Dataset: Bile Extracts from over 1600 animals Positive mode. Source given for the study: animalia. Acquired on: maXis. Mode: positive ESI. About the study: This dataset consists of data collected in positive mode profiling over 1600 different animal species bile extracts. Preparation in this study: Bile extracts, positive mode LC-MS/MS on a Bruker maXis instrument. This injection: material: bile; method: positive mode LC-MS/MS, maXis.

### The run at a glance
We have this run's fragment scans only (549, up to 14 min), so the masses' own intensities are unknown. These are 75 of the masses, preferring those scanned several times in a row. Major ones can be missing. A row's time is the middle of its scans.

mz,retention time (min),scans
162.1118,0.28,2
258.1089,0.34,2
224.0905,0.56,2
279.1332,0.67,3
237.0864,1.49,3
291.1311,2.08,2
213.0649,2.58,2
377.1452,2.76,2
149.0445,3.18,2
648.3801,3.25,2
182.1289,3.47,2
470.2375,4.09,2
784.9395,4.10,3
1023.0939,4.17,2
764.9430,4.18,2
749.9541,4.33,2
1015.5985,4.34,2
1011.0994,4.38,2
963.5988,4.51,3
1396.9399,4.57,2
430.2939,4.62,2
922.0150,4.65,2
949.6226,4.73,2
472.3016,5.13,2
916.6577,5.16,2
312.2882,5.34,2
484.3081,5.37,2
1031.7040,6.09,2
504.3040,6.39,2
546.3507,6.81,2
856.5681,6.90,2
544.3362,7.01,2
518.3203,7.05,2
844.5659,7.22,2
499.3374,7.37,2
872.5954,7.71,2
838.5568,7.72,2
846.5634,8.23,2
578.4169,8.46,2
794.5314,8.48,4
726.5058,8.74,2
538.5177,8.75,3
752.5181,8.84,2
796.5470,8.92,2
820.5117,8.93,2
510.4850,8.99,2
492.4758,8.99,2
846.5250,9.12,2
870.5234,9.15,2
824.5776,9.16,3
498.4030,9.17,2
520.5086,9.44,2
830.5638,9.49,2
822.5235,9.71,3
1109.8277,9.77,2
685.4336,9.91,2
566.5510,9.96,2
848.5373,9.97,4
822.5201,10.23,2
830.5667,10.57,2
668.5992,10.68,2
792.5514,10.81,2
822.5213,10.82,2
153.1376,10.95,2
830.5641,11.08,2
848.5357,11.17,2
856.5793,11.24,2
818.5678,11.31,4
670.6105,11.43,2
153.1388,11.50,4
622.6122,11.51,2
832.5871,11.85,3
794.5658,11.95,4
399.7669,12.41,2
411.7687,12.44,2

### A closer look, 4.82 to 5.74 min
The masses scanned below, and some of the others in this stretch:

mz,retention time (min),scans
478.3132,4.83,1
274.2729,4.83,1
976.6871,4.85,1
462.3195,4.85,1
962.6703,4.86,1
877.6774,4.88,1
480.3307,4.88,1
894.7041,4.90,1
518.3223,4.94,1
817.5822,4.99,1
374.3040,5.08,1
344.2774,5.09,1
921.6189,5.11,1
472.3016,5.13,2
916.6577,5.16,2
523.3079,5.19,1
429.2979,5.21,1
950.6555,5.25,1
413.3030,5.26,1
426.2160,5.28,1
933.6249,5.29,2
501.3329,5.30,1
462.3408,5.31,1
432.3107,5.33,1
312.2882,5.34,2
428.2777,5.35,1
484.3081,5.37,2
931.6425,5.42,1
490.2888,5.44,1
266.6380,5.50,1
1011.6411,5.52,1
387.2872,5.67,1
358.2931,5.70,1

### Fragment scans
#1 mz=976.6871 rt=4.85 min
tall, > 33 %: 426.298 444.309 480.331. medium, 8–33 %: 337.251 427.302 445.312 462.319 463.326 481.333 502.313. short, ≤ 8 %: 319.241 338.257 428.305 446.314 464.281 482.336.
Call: [2M+NH4]+ of C27H45NO6; a weak lead is Ala-CA, CC(NC(=O)CCC(C)C1CCC2C3C(O)CC4CC(O)CCC4(C)C3CC(O)C12C)C(=O)O or something close to it. Another ion of the same compound would help confirm this. Estimated probability 0.70.
Assigned peaks:
  337.251: C24H33O+
  463.326: C24H47O8+

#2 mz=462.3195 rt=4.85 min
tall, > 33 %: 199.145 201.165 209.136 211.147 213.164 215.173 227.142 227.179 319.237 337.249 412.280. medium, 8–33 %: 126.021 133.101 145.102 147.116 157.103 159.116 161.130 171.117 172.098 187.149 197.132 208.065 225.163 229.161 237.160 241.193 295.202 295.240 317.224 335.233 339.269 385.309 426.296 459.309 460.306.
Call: Composition C27H44NO5+; not identified further. Estimated probability 1.00. Likely class: Steroids and steroid derivatives.
Assigned peaks:
  133.101: C10H13+
  147.116: C11H15+
  159.116: C12H15+
  171.117: C13H15+
  172.098: C8H14NO3+
  187.149: C14H19+
  197.132: C15H17+
  201.165: C15H21+
  211.147: C16H19+
  213.164: C16H21+
  225.163: C17H21+
  227.142: C16H19O+
  227.179: C17H23+
  241.193: C18H25+
  295.240: C22H31+ loss of C5H13NO5
  317.224: C24H29+
  337.249: C24H33O+
  339.269: C24H35O+ loss of C3H9NO4
  385.309: C26H41O2+ loss of CH3NO3

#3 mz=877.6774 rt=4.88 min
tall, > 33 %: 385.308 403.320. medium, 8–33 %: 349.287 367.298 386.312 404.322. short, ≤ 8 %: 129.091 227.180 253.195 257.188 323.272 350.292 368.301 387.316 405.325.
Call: Composition C52H93O10+; not identified further. Estimated probability 0.92. Likely class: Steroids and steroid derivatives.
Assigned peaks:
  129.091: C7H13O2+
  323.272: C24H35+
  349.287: C26H37+
  367.298: C26H39O+
  385.308: C26H41O2+
  403.320: C26H43O3+
Ranked candidates for C26H46O5 [2M+H]+:
  CC(O)C(O)CCC(C)C1CCC2C3C(O)CC4CC(O)CCC4(C)C3CC(O)C12C, p=0.21
  CC(CCC(O)CCO)C1CCC2C3C(O)CC4CC(O)CCC4(C)C3CC(O)C12C, p=0.11
  none of these, p=0.68

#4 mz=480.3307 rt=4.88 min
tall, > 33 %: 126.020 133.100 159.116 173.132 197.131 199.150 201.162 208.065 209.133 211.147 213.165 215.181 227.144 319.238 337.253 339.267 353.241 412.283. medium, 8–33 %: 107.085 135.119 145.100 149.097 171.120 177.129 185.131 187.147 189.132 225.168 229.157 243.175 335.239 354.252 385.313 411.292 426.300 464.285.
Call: Comes out with scan 1, and together they fit one molecule, C27H45NO6, as [2M+NH4]+ there and [M+H]+ here. So this ion is probably C27H46NO6+.
Assigned peaks:
  107.085: C8H11+
  133.100: C10H13+
  145.100: C11H13+
  149.097: C10H13O+
  159.116: C12H15+
  173.132: C13H17+
  185.131: C14H17+
  187.147: C14H19+
  197.131: C15H17+
  199.150: C15H19+
  201.162: C15H21+
  209.133: C16H17+
  211.147: C16H19+
  213.165: C16H21+
  215.181: C16H23+
  227.144: C16H19O+
  229.157: C16H21O+
  243.175: C17H23O+
  337.253: C24H33O+
  339.267: C24H35O+
  412.283: C26H38NO3+
  426.300: C27H40NO3+ loss of 3 H2O

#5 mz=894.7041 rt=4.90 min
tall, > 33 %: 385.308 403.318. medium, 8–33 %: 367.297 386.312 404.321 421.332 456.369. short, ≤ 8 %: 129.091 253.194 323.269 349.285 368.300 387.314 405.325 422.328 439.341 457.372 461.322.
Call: Best ion formula, uncertain: C52H96NO10+. Another ion of the same compound would help confirm this. Estimated probability 0.69.
Assigned peaks:
  129.091: C7H13O2+
  367.297: C26H39O+
  385.308: C26H41O2+
  403.318: C26H43O3+
  421.332: C26H45O4+
  439.341: C26H47O5+
  456.369: C26H50NO5+

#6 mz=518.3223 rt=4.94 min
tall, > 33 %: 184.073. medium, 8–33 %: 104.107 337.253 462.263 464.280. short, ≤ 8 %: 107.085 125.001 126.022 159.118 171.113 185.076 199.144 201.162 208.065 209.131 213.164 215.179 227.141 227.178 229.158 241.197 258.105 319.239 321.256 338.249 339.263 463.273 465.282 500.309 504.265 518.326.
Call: [M+H]+ of LPC 18:3, C26H48NO7P (rule-based lipid annotation).
Assigned peaks:
  104.107: C5H14NO+
  125.001: C2H6O4P+
  213.164: C16H21+
  337.253: C24H33O+
  339.263: C17H40O4P+ loss of C9H9NO3
  462.263: C22H41NO7P+ loss of C4H8
  464.280: C22H43NO7P+ loss of C4H6
  518.326: precursor

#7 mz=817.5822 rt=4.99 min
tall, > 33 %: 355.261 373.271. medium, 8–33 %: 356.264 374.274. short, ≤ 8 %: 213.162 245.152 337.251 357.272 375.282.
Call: Composition C48H81O10+; not identified further. Estimated probability 1.00. Likely class: Steroids and steroid derivatives.
Assigned peaks:
  245.152: C16H21O2+
  337.251: C24H33O+
  355.261: C24H35O2+
  373.271: C24H37O3+

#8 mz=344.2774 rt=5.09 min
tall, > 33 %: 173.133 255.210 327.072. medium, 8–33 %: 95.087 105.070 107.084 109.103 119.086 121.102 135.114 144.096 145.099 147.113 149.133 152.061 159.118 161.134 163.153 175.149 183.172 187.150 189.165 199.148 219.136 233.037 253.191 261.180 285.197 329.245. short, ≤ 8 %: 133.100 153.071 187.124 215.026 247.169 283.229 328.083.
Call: Composition C19H38NO4+; not identified further. A better scan would help confirm this.

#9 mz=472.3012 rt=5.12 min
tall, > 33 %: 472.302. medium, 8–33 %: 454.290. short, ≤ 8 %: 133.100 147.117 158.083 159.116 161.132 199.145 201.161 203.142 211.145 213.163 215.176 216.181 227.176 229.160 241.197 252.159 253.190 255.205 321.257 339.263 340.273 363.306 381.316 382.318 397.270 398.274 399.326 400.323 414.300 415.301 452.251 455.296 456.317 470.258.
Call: [M+Na]+ of C26H43NO5; best candidate, uncertain: glycodeoxycholic acid, CC(CCC(=O)NCC(=O)O)C1CCC2C3CCC4CC(O)CCC4(C)C3CC(O)C12C. Estimated probability 0.59.
Assigned peaks:
  133.100: C10H13+
  147.117: C11H15+
  159.116: C12H15+
  161.132: C12H17+
  213.163: C16H21+
  229.160: C16H21O+
  339.263: C22H36NaO+ loss of C4H7NO4
  397.270: C24H38NaO3+ loss of C2H5NO2
  454.290: C26H41NNaO4+ loss of H2O
  472.302: precursor
Ranked candidates for C26H43NO5 [M+Na]+:
  glycodeoxycholic acid, CC(CCC(=O)NCC(=O)O)C1CCC2C3CCC4CC(O)CCC4(C)C3CC(O)C12C, p=0.59
  CC(CCC(=O)NCC(=O)O)C1CCC2C3C(O)CC4CCCCC4(C)C3CC(O)C12C (in silico), p=0.03
  none of these, p=0.38

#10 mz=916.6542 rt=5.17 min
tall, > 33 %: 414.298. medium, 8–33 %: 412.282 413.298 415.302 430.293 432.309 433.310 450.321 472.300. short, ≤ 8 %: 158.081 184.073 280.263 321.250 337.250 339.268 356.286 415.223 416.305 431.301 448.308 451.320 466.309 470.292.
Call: Elutes with scan 9, and together they fit one molecule, C26H43NO5, as [M+Na]+ there and [2M+NH4]+ here. So this ion is probably C52H90N3O10+.
Assigned peaks:
  280.263: C18H34NO+
  339.268: C24H35O+
  433.310: C30H41O2+
  450.321: C26H44NO5+

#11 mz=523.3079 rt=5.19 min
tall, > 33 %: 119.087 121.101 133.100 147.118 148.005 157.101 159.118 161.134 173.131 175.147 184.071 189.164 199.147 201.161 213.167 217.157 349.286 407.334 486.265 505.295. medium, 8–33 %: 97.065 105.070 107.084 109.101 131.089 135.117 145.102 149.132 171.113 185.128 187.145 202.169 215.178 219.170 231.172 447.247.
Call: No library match. No confident formula. Neutral losses: H2O to 505.295. By mass alone: 159.118 C12H15+, 157.101 C12H13+, 149.132 C11H17+, 145.102 C11H13+, 135.117 C10H15+, 121.101 C9H13+, 119.087 C9H11+, 109.101 C8H13+, 105.070 C8H9+.

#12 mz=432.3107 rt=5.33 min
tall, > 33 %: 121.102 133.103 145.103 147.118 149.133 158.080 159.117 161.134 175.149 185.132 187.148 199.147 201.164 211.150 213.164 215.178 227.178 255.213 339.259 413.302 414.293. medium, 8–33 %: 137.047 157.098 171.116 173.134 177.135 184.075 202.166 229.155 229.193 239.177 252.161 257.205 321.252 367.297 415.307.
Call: [M+H-H2O]+ of C26H43NO5; a weak lead is Glycoursodeoxycholic acid, CC(CCC(=O)NCC(=O)O)C1CCC2C3C(O)CC4CC(O)CCC4(C)C3CCC12C or something close to it. Another ion of the same compound would help confirm this. Estimated probability 0.57.
Assigned peaks:
  121.102: C9H13+
  147.118: C11H15+
  149.133: C11H17+
  158.080: C7H12NO3+
  159.117: C12H15+
  171.116: C13H15+
  175.149: C13H19+
  185.132: C14H17+
  187.148: C14H19+
  199.147: C15H19+
  201.164: C15H21+
  213.164: C16H21+
  215.178: C16H23+
  227.178: C17H23+
  229.193: C17H25+
  252.161: C14H22NO3+ loss of C12H20O

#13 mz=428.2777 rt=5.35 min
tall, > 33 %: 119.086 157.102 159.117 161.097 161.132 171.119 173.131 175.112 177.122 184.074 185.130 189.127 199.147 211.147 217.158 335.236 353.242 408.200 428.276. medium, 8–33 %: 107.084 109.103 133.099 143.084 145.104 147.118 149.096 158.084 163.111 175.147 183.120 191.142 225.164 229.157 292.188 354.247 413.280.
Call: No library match. No confident formula. By mass alone: 161.132 C12H17+, 159.117 C12H15+, 157.102 C12H13+, 147.118 C11H15+, 119.086 C9H11+.

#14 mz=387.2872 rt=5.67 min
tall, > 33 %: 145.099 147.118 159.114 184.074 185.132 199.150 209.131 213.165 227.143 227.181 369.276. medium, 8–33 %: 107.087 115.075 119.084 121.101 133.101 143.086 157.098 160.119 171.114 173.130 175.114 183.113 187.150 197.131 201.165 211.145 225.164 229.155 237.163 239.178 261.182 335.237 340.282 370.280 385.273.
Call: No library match. No confident formula. Neutral losses: H2O to 369.276. By mass alone: 147.118 C11H15+, 143.086 C11H11+, 133.101 C10H13+, 121.101 C9H13+.

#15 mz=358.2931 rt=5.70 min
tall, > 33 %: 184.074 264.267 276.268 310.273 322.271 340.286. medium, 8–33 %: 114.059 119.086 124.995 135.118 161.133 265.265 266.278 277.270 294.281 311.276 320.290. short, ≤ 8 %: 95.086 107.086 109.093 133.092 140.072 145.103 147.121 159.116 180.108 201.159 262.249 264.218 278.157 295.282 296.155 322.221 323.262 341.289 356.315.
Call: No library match. Candidate ion formulas, none certain: C20H40NO4+, score 0.93. If right, neutral C20H39NO4, [M+H]+. Assuming C20H40NO4+: fragments: 340.286 C20H38NO3+, 322.271 C20H36NO2+, 310.273 C19H36NO2+, 276.268 C19H34N+, 264.267 C18H34N+, 264.218 C13H30NO4+, 161.133 C12H17+, 159.116 C12H15+, 135.118 C10H15+, 119.086 C9H11+, 107.086 C8H11+, 95.086 C7H11+. Neutral losses: 2 H2O to 322.271.

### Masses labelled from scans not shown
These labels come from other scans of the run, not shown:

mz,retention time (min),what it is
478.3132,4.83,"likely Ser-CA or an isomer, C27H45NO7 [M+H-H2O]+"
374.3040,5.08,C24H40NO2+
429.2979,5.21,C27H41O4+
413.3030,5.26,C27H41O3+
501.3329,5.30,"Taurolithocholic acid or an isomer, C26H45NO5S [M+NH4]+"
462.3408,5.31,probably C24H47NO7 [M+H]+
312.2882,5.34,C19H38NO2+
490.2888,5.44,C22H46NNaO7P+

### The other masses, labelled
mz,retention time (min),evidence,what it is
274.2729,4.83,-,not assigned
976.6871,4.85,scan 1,"tentatively Ala-CA or an isomer, C27H45NO6 [2M+NH4]+"
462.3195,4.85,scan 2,C27H44NO5+
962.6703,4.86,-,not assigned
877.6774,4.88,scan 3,C52H93O10+
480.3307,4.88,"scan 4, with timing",probably [M+H]+ of the molecule that gives 976.6871 (tentatively Ala-CA or an isomer)
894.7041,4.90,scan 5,tentatively C52H96NO10+
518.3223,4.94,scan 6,"LPC 18:3, C26H48NO7P [M+H]+"
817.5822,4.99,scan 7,C48H81O10+
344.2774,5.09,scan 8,probably C19H38NO4+
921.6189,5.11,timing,probably [2M+Na]+ of the molecule that gives 472.3016 (tentatively glycodeoxycholic acid)
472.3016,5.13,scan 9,"tentatively glycodeoxycholic acid, C26H43NO5 [M+Na]+"
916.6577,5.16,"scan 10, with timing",probably [2M+NH4]+ of the molecule that gives 472.3016 (tentatively glycodeoxycholic acid)
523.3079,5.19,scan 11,not assigned
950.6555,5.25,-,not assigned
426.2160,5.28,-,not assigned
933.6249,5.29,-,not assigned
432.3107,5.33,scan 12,"tentatively Glycoursodeoxycholic acid or an isomer, C26H43NO5 [M+H-H2O]+"
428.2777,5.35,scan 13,not assigned
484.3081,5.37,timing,probably [M+H]+ of the molecule that gives 501.3329 (Taurolithocholic acid or an isomer)
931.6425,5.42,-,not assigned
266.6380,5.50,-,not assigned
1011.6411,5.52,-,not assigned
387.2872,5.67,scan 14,not assigned
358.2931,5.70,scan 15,not assigned

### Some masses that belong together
- At 4.85 min, 2 masses probably come from one molecule, tentatively Ala-CA or an isomer (C27H45NO6): 976.6871 [2M+NH4]+ and 480.3307 [M+H]+.
- At 5.13 min, 3 masses probably come from one molecule, tentatively glycodeoxycholic acid (C26H43NO5): 472.3016 [M+Na]+, 921.6189 [2M+Na]+ and 916.6577 [2M+NH4]+.
- At 5.30 min, 2 masses probably come from one molecule, Taurolithocholic acid or an isomer (C26H45NO5S): 501.3329 [M+NH4]+ and 484.3081 [M+H]+.